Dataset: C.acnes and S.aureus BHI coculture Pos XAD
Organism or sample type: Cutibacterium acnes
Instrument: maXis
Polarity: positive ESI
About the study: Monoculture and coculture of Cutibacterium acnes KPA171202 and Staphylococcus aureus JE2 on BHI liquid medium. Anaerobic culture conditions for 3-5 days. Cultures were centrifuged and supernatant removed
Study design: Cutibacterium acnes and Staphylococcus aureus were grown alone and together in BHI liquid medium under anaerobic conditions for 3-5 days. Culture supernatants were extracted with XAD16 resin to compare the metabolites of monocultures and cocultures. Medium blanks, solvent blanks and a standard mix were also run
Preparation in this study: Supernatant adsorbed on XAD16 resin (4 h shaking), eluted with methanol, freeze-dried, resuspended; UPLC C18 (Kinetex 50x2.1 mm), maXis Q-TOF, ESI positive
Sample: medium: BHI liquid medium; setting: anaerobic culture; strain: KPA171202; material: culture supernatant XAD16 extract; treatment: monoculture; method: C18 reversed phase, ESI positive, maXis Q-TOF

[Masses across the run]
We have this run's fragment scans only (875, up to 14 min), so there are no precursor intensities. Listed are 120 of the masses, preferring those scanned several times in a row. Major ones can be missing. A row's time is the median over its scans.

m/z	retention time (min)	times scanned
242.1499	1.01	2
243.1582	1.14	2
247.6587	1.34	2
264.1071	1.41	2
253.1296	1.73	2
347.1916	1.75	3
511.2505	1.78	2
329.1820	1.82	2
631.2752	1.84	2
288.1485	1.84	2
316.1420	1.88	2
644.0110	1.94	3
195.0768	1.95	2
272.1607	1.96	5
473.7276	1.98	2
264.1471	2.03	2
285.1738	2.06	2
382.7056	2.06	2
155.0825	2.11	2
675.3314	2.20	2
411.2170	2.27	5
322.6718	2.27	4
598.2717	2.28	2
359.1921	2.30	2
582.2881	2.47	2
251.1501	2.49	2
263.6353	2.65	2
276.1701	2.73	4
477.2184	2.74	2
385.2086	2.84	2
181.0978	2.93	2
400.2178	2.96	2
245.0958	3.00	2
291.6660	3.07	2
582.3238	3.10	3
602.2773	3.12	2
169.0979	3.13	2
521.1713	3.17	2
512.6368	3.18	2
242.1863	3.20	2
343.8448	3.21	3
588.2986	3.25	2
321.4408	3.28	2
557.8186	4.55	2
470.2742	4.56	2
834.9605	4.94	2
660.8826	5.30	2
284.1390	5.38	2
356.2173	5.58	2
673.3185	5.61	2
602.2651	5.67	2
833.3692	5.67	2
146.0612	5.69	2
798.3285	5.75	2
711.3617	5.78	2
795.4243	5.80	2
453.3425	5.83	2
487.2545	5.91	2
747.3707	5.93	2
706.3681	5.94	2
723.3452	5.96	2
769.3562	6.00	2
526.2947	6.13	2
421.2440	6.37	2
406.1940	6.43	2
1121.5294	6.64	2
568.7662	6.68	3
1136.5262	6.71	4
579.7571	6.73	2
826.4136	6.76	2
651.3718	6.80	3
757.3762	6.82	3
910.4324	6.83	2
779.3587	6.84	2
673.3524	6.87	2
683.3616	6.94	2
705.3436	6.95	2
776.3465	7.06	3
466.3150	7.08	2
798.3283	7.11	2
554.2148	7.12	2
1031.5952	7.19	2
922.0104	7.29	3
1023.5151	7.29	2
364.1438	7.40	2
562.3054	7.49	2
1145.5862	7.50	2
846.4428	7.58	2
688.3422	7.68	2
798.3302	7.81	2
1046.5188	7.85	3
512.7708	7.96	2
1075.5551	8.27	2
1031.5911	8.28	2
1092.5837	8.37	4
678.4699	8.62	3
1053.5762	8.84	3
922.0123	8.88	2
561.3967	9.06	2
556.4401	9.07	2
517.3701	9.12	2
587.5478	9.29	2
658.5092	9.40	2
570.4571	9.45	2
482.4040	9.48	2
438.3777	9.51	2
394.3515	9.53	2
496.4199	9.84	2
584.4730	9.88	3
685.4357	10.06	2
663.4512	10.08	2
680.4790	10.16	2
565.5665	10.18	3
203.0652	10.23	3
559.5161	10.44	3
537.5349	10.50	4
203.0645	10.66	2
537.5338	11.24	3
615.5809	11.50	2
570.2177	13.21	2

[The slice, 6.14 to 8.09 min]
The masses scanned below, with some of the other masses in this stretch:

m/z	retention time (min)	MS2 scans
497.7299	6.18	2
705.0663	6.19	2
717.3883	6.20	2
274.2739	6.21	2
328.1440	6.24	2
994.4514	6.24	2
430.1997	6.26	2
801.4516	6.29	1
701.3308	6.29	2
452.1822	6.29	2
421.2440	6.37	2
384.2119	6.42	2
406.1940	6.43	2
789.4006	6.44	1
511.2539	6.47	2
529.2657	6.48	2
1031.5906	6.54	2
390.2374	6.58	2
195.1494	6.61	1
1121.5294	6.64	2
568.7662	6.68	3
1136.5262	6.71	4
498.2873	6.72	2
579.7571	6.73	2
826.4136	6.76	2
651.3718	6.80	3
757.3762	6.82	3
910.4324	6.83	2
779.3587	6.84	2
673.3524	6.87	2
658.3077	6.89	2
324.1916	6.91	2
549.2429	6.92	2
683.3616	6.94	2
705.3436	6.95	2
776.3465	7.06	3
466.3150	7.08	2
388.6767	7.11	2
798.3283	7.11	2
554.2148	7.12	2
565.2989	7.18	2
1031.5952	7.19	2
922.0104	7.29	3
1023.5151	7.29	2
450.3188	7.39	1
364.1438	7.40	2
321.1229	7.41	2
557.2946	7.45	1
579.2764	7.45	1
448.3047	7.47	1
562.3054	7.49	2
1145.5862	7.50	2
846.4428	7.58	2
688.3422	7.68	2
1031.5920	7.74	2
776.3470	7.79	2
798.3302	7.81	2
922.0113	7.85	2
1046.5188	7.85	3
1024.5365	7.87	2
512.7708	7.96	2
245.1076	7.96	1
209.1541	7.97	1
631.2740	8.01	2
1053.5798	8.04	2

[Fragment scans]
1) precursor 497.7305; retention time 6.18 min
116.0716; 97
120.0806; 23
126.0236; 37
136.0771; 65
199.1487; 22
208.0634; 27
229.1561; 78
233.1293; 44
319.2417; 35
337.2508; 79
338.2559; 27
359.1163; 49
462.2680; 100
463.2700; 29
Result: Small ions: 120.0806 C8H10N+, 116.0716 C5H10NO2+. No formula scored well. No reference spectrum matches.

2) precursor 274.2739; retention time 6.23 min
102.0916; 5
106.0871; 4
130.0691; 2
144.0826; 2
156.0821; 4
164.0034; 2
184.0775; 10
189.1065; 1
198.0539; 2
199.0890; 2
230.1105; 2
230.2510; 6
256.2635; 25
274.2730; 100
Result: The ion is C16H36NO2+. This scan alone may not settle the call. (p = 0.97).
Ranked candidates:
- Palmitic acid, CCCCCCCCCCCCCCCC(=O)O as [M+NH4]+, p=0.23
- Lauryldiethanolamine, CCCCCCCCCCCCN(CCO)CCO as [M+H]+, p=0.08
- other, p=0.69
Peak assignments:
- 102.0916 C5H12NO+
- 106.0871 C4H12NO2+
- 256.2635 C16H34NO+
- 274.2730 precursor

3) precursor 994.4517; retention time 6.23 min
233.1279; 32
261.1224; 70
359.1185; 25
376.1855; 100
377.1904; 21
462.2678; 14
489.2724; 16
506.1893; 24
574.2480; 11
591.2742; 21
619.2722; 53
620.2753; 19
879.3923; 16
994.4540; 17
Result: Best ion formula, uncertain: C47H64N9O15+. (p = 0.61).
Peak assignments:
- 233.1279 C13H17N2O2+
- 994.4540 precursor

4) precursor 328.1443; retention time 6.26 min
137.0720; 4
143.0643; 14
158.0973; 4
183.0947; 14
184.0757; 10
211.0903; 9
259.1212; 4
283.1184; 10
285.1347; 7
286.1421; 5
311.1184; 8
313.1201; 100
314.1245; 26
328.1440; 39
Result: Best ion formula, uncertain: C21H18N3O+. This scan alone may not settle the call. (p = 0.69).
Peak assignments:
- 137.0720 C7H9N2O+
- 184.0757 C12H10NO+
- 311.1184 C21H15N2O+
- 313.1201 C20H15N3O+•
- 328.1440 precursor

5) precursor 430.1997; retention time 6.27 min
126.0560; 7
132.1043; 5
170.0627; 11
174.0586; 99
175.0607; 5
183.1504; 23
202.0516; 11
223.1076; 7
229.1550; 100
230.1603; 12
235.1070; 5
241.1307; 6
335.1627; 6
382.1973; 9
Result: C19H32N3O6S+; most likely C19H31N3O6S as [M+H]+. No structure assigned. (p = 0.87). Class: Carboxylic acids and derivatives.
Peak assignments:
- 126.0560 C6H8NO2+
- 170.0627 C8H12NOS+
- 174.0586 C7H12NO2S+
- 183.1504 C10H19N2O+
- 223.1076 C11H15N2O3+
- 229.1550 C11H21N2O3+
- 235.1070 C12H15N2O3+
- 382.1973 C18H28N3O6+

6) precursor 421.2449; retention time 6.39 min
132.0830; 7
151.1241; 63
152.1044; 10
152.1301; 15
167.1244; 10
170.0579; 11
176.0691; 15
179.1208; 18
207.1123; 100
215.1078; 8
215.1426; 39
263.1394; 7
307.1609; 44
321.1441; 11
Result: C21H33N4O5+; most likely C21H32N4O5 as [M+H]+. No structure assigned. (p = 0.77). Class: Carboxylic acids and derivatives. This scan alone may not settle the call.
Peak assignments:
- 151.1241 C9H15N2+
- 170.0579 C8H10O4+•
- 207.1123 C11H15N2O2+
- 215.1078 C14H15O2+
- 215.1426 C15H19O+
- 263.1394 C14H19N2O3+
- 321.1441 C16H21N2O5+

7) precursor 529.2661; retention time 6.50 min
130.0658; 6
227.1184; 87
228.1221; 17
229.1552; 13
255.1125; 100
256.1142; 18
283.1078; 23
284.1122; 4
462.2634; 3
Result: Best ion formula, uncertain: C27H37N4O7+. This ion alone may not settle the call. (p = 0.80).
Peak assignments:
- 130.0658 C9H8N+
- 227.1184 C14H15N2O+
- 229.1552 C11H21N2O3+
- 255.1125 C15H15N2O2+
- 283.1078 C16H15N2O3+

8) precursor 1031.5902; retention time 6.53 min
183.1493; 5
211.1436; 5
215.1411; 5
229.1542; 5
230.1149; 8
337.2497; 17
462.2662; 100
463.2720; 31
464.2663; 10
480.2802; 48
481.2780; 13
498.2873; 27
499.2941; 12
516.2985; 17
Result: The ion is C52H91N2O14S2+. (p = 1.00). Class: Steroids and steroid derivatives.
Peak assignments:
- 183.1493 C10H19N2O+
- 211.1436 C11H19N2O2+
- 229.1542 C11H21N2O3+
- 337.2497 C19H33N2O3+

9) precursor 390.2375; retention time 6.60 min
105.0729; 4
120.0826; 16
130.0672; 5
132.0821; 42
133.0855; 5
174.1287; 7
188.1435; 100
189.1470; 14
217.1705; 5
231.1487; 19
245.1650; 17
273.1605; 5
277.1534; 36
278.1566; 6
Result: Best ion formula, uncertain: C21H32N3O4+. (p = 0.78).
Peak assignments:
- 174.1287 C12H16N+
- 188.1435 C13H18N+
- 217.1705 C14H21N2+
- 231.1487 C14H19N2O+
- 245.1650 C15H21N2O+
- 273.1605 C16H21N2O2+

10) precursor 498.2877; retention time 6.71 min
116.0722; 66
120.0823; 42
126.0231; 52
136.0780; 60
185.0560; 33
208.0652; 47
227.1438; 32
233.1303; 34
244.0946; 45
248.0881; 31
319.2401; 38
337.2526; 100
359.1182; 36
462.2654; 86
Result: The ion is C26H44NO6S+.

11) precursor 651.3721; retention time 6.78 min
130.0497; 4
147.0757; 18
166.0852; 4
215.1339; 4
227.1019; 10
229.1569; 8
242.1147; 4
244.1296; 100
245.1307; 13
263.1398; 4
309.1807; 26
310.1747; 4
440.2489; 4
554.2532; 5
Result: C31H51N6O9+; most likely C31H50N6O9 as [M+H]+. No structure assigned. (p = 0.88).
Peak assignments:
- 130.0497 C5H8NO3+
- 242.1147 C10H16N3O4+
- 244.1296 C10H18N3O4+
- 263.1398 C14H19N2O3+
- 309.1807 C16H25N2O4+

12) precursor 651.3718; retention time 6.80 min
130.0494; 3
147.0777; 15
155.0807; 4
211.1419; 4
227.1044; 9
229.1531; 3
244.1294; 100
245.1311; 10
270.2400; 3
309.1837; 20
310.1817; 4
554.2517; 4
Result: C31H51N6O9+; most likely C31H50N6O9 as [M+H]+. No structure assigned. (p = 0.90).
Peak assignments:
- 147.0777 C5H11N2O3+
- 244.1294 C10H18N3O4+

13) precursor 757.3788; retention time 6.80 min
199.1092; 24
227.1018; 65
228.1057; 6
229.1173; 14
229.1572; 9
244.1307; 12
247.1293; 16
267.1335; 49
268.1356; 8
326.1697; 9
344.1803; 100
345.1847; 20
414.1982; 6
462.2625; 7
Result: Best ion formula, uncertain: C37H53N6O11+. (p = 0.78).
Peak assignments:
- 199.1092 C9H15N2O3+
- 244.1307 C10H18N3O4+
- 267.1335 C13H19N2O4+

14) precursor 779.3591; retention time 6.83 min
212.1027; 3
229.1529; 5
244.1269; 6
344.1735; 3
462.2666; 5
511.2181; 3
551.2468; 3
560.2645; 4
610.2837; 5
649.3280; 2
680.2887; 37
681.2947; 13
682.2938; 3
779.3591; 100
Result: Best ion formula, uncertain: C37H52N6NaO11+. This ion alone may not settle the call. (p = 0.76).
Peak assignments:
- 212.1027 C9H14N3O3+
- 229.1529 C9H22N2NaO3+
- 610.2837 C29H41N5NaO8+
- 680.2887 C32H43N5NaO10+
- 779.3591 precursor

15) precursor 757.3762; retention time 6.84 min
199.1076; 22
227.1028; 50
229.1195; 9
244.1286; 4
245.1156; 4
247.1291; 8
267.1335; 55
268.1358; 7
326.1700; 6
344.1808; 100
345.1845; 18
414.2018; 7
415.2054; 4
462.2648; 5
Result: Best ion formula, uncertain: C37H53N6O11+. (p = 0.78).
Peak assignments:
- 199.1076 C9H15N2O3+
- 227.1028 C10H15N2O4+
- 244.1286 C10H18N3O4+
- 267.1335 C13H19N2O4+
- 414.2018 C22H28N3O5+

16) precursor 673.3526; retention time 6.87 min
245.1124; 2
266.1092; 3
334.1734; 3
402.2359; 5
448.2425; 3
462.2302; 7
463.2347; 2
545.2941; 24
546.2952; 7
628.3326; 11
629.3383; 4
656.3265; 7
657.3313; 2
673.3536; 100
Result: Comes out with scan 11, and together they fit one molecule, C31H50N6O9, as [M+H]+ there and [M+Na]+ here. So this ion is probably C31H50N6NaO9+.
Peak assignments:
- 462.2302 C28H32NO5+
- 628.3326 C30H47N5NaO8+
- 656.3265 C31H47N5NaO9+
- 673.3536 precursor

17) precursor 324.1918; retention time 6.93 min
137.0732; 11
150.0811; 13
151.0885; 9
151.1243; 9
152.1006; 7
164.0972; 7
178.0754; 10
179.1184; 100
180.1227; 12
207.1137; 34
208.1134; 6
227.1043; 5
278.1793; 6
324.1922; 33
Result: C16H26N3O4+; most likely C16H25N3O4 as [M+H]+. No structure assigned. (p = 0.83). Class: Carboxylic acids and derivatives. This scan alone may not settle the call.
Peak assignments:
- 179.1184 C10H15N2O+
- 207.1137 C11H15N2O2+
- 208.1134 C15H14N+
- 227.1043 C10H15N2O4+
- 324.1922 precursor

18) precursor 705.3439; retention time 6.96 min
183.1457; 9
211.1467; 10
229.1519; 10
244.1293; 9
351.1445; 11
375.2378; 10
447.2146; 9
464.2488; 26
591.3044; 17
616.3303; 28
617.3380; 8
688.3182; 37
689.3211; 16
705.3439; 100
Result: Mass differences fit NH3 to 688.3182. Formula candidates: C36H50N4NaO9+ 0.14. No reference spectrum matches.

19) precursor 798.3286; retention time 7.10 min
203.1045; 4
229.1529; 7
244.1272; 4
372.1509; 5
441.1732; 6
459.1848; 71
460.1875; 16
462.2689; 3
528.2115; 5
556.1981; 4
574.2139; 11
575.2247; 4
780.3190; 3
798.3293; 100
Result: C35H49N7NaO13+; most likely C35H49N7O13 as [M+Na]+. No structure assigned. This ion alone may not settle the call. (p = 0.85).
Peak assignments:
- 229.1529 C9H22N2NaO3+
- 780.3190 C35H47N7NaO12+
- 798.3293 precursor

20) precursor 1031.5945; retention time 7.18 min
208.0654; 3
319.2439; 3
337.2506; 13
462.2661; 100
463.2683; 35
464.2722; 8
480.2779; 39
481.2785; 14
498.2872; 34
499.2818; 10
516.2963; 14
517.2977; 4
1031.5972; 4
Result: The ion is C52H91N2O14S2+. (p = 1.00) Class: Steroids and steroid derivatives.

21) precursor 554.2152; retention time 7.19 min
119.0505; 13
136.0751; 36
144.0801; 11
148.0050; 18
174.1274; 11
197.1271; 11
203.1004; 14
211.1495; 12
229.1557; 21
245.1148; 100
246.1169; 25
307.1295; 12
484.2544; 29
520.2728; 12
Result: Best ion formula, uncertain: C28H32N3O9+. This scan alone may not settle the call. (p = 0.65).
Peak assignments:
- 136.0751 C8H10NO+
- 144.0801 C10H10N+
- 174.1274 C12H16N+
- 211.1495 C16H19+
- 229.1557 C11H21N2O3+
- 245.1148 C10H17N2O5+
- 307.1295 C15H19N2O5+

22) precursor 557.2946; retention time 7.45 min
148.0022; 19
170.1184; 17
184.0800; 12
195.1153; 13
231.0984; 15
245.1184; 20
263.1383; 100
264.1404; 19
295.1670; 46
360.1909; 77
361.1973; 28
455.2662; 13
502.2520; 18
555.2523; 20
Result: C29H41N4O7+; most likely C29H40N4O7 as [M+H]+. No structure assigned. This scan alone may not settle the call. (p = 0.86).
Peak assignments:
- 170.1184 C9H16NO2+
- 231.0984 C9H15N2O5+
- 245.1184 C15H17O3+
- 263.1383 C14H19N2O3+
- 295.1670 C15H23N2O4+
- 360.1909 C19H26N3O4+
- 455.2662 C25H35N4O4+

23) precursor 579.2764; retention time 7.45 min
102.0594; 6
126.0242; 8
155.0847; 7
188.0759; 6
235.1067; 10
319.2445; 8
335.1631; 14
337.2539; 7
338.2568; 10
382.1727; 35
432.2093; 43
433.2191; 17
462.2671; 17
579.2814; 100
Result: Elutes with scan 22, and the two masses fit one molecule, C29H40N4O7, as [M+H]+ there and [M+Na]+ here. The ion is then C29H40N4NaO7+.
Peak assignments:
- 319.2445 C24H31+
- 337.2539 C24H33O+
- 338.2568 C20H33N3Na+
- 382.1727 C19H25N3NaO4+
- 432.2093 C20H31N3NaO6+
- 579.2814 precursor

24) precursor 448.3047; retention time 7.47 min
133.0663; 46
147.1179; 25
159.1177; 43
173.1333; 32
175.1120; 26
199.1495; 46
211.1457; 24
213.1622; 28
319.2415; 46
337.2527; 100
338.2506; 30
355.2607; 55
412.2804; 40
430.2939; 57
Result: C26H42NO5+; most likely C26H41NO5 as [M+H]+. No structure assigned. (p = 0.81). Class: Steroids and steroid derivatives.
Peak assignments:
- 147.1179 C11H15+
- 159.1177 C12H15+
- 173.1333 C13H17+
- 175.1120 C12H15O+
- 199.1495 C15H19+
- 319.2415 C24H31+
- 337.2527 C24H33O+
- 338.2506 C23H32NO+
- 430.2939 C26H40NO4+

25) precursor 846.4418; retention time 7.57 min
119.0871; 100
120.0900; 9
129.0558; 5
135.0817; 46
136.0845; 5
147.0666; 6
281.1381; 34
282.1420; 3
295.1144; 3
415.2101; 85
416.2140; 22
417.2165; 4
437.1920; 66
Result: Small ions: 135.0817 C9H11O+, 129.0558 C6H9O3+. No formula scored well. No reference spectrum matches.

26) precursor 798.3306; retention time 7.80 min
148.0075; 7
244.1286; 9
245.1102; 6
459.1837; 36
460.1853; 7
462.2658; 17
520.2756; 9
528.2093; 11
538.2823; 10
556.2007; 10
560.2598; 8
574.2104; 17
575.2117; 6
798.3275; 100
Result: C35H49N7NaO13+; most likely C35H49N7O13 as [M+Na]+. No structure assigned. This ion alone may not settle the call. (p = 0.78)

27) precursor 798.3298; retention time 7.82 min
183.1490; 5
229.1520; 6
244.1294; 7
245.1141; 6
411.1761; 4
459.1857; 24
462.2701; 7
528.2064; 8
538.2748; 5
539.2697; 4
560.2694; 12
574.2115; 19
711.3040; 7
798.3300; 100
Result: Best ion formula, uncertain: C35H49N7NaO13+. This ion alone may not settle the call. (p = 0.68).
Peak assignments:
- 183.1490 C10H19N2O+
- 229.1520 C9H22N2NaO3+
- 711.3040 C34H43N6O11+
- 798.3300 precursor

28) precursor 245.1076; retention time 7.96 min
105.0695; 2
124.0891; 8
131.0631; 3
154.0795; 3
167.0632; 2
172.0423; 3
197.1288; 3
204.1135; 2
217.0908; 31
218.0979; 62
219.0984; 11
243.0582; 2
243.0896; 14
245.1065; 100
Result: Best ion formula, uncertain: C17H13N2+. This scan alone may not settle the call.

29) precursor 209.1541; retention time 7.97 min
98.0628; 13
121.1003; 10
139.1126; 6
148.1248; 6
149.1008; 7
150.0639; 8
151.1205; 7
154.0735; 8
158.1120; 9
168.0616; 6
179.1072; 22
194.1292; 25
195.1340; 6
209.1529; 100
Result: The ion is C13H21O2+. This scan alone may not settle the call.

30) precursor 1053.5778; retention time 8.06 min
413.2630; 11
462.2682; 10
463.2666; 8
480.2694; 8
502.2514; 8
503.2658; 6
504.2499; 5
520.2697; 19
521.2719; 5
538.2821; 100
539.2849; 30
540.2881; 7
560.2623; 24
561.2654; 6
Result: The ion is C52H90N2NaO14S2+. Some main peaks are unassigned, so the spectrum may be mixed.

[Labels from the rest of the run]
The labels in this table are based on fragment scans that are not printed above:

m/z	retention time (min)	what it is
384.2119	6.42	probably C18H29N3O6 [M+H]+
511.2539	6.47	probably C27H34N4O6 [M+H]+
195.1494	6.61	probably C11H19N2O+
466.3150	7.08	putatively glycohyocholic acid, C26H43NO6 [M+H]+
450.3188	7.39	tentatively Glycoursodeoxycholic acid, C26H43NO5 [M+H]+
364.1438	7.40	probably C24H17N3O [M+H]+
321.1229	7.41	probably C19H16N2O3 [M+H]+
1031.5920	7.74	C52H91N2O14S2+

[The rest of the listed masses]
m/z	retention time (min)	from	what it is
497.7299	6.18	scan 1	unknown
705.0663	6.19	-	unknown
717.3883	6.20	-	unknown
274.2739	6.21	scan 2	probably C16H36NO2+
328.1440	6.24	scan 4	tentatively C21H18N3O+
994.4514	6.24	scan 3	tentatively C47H64N9O15+
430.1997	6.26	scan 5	probably C19H31N3O6S [M+H]+
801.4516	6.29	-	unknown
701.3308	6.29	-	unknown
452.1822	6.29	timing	probably [M+Na]+ of the molecule that gives 430.1997 (C19H31N3O6S)
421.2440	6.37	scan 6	probably C21H32N4O5 [M+H]+
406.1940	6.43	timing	probably [M+Na]+ of the molecule that gives 384.2119 (C18H29N3O6)
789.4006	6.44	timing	probably [2M+Na]+ of the molecule that gives 384.2119 (C18H29N3O6)
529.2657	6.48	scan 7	tentatively C27H37N4O7+
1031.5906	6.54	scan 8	C52H91N2O14S2+
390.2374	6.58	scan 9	tentatively C21H32N3O4+
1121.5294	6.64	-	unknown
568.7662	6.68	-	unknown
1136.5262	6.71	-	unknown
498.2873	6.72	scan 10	probably C26H44NO6S+
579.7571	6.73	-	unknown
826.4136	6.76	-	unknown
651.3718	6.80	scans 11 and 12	probably C31H50N6O9 [M+H]+
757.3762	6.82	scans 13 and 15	tentatively C37H53N6O11+
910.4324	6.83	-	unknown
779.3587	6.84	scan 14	tentatively C37H52N6NaO11+
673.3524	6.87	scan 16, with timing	probably [M+Na]+ of the molecule that gives 651.3718 (C31H50N6O9)
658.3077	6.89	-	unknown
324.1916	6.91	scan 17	probably C16H25N3O4 [M+H]+
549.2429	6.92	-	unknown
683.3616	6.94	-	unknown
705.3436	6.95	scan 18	unknown
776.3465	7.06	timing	probably [M+H]+ of the molecule that gives 798.3283 (C35H49N7O13)
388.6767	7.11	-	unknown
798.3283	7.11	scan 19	probably C35H49N7O13 [M+Na]+
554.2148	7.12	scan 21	tentatively C28H32N3O9+
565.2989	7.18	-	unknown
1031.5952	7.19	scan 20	C52H91N2O14S2+
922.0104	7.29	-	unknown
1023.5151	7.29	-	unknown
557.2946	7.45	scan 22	probably C29H40N4O7 [M+H]+
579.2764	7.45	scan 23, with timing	probably [M+Na]+ of the molecule that gives 557.2946 (C29H40N4O7)
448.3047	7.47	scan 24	probably C26H41NO5 [M+H]+
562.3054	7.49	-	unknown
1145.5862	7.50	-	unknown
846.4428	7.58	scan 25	unknown
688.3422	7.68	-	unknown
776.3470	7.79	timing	probably [M+H]+ of the molecule that gives 798.3302 (C35H49N7O13)
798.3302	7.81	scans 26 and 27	probably C35H49N7O13 [M+Na]+
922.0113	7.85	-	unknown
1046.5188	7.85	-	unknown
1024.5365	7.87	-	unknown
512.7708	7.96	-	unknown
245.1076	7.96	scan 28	tentatively C17H13N2+
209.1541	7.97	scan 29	probably C13H21O2+
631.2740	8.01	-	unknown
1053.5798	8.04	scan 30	probably C52H90N2NaO14S2+ (the spectrum may be mixed)

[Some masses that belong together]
- At 6.26 min, 2 masses probably come from one molecule, C19H31N3O6S: 430.1997 [M+H]+ and 452.1822 [M+Na]+.
- At 6.42 min, 3 masses probably come from one molecule, C18H29N3O6: 384.2119 [M+H]+, 406.1940 [M+Na]+ and 789.4006 [2M+Na]+.
- At 6.80 min, 2 masses probably come from one molecule, C31H50N6O9: 651.3718 [M+H]+ and 673.3524 [M+Na]+.
- At 7.11 min, 2 masses probably come from one molecule, C35H49N7O13: 798.3283 [M+Na]+ and 776.3465 [M+H]+.
- At 7.45 min, 2 masses probably come from one molecule, C29H40N4O7: 557.2946 [M+H]+ and 579.2764 [M+Na]+.
- At 7.81 min, 2 masses probably come from one molecule, C35H49N7O13: 798.3302 [M+Na]+ and 776.3470 [M+H]+.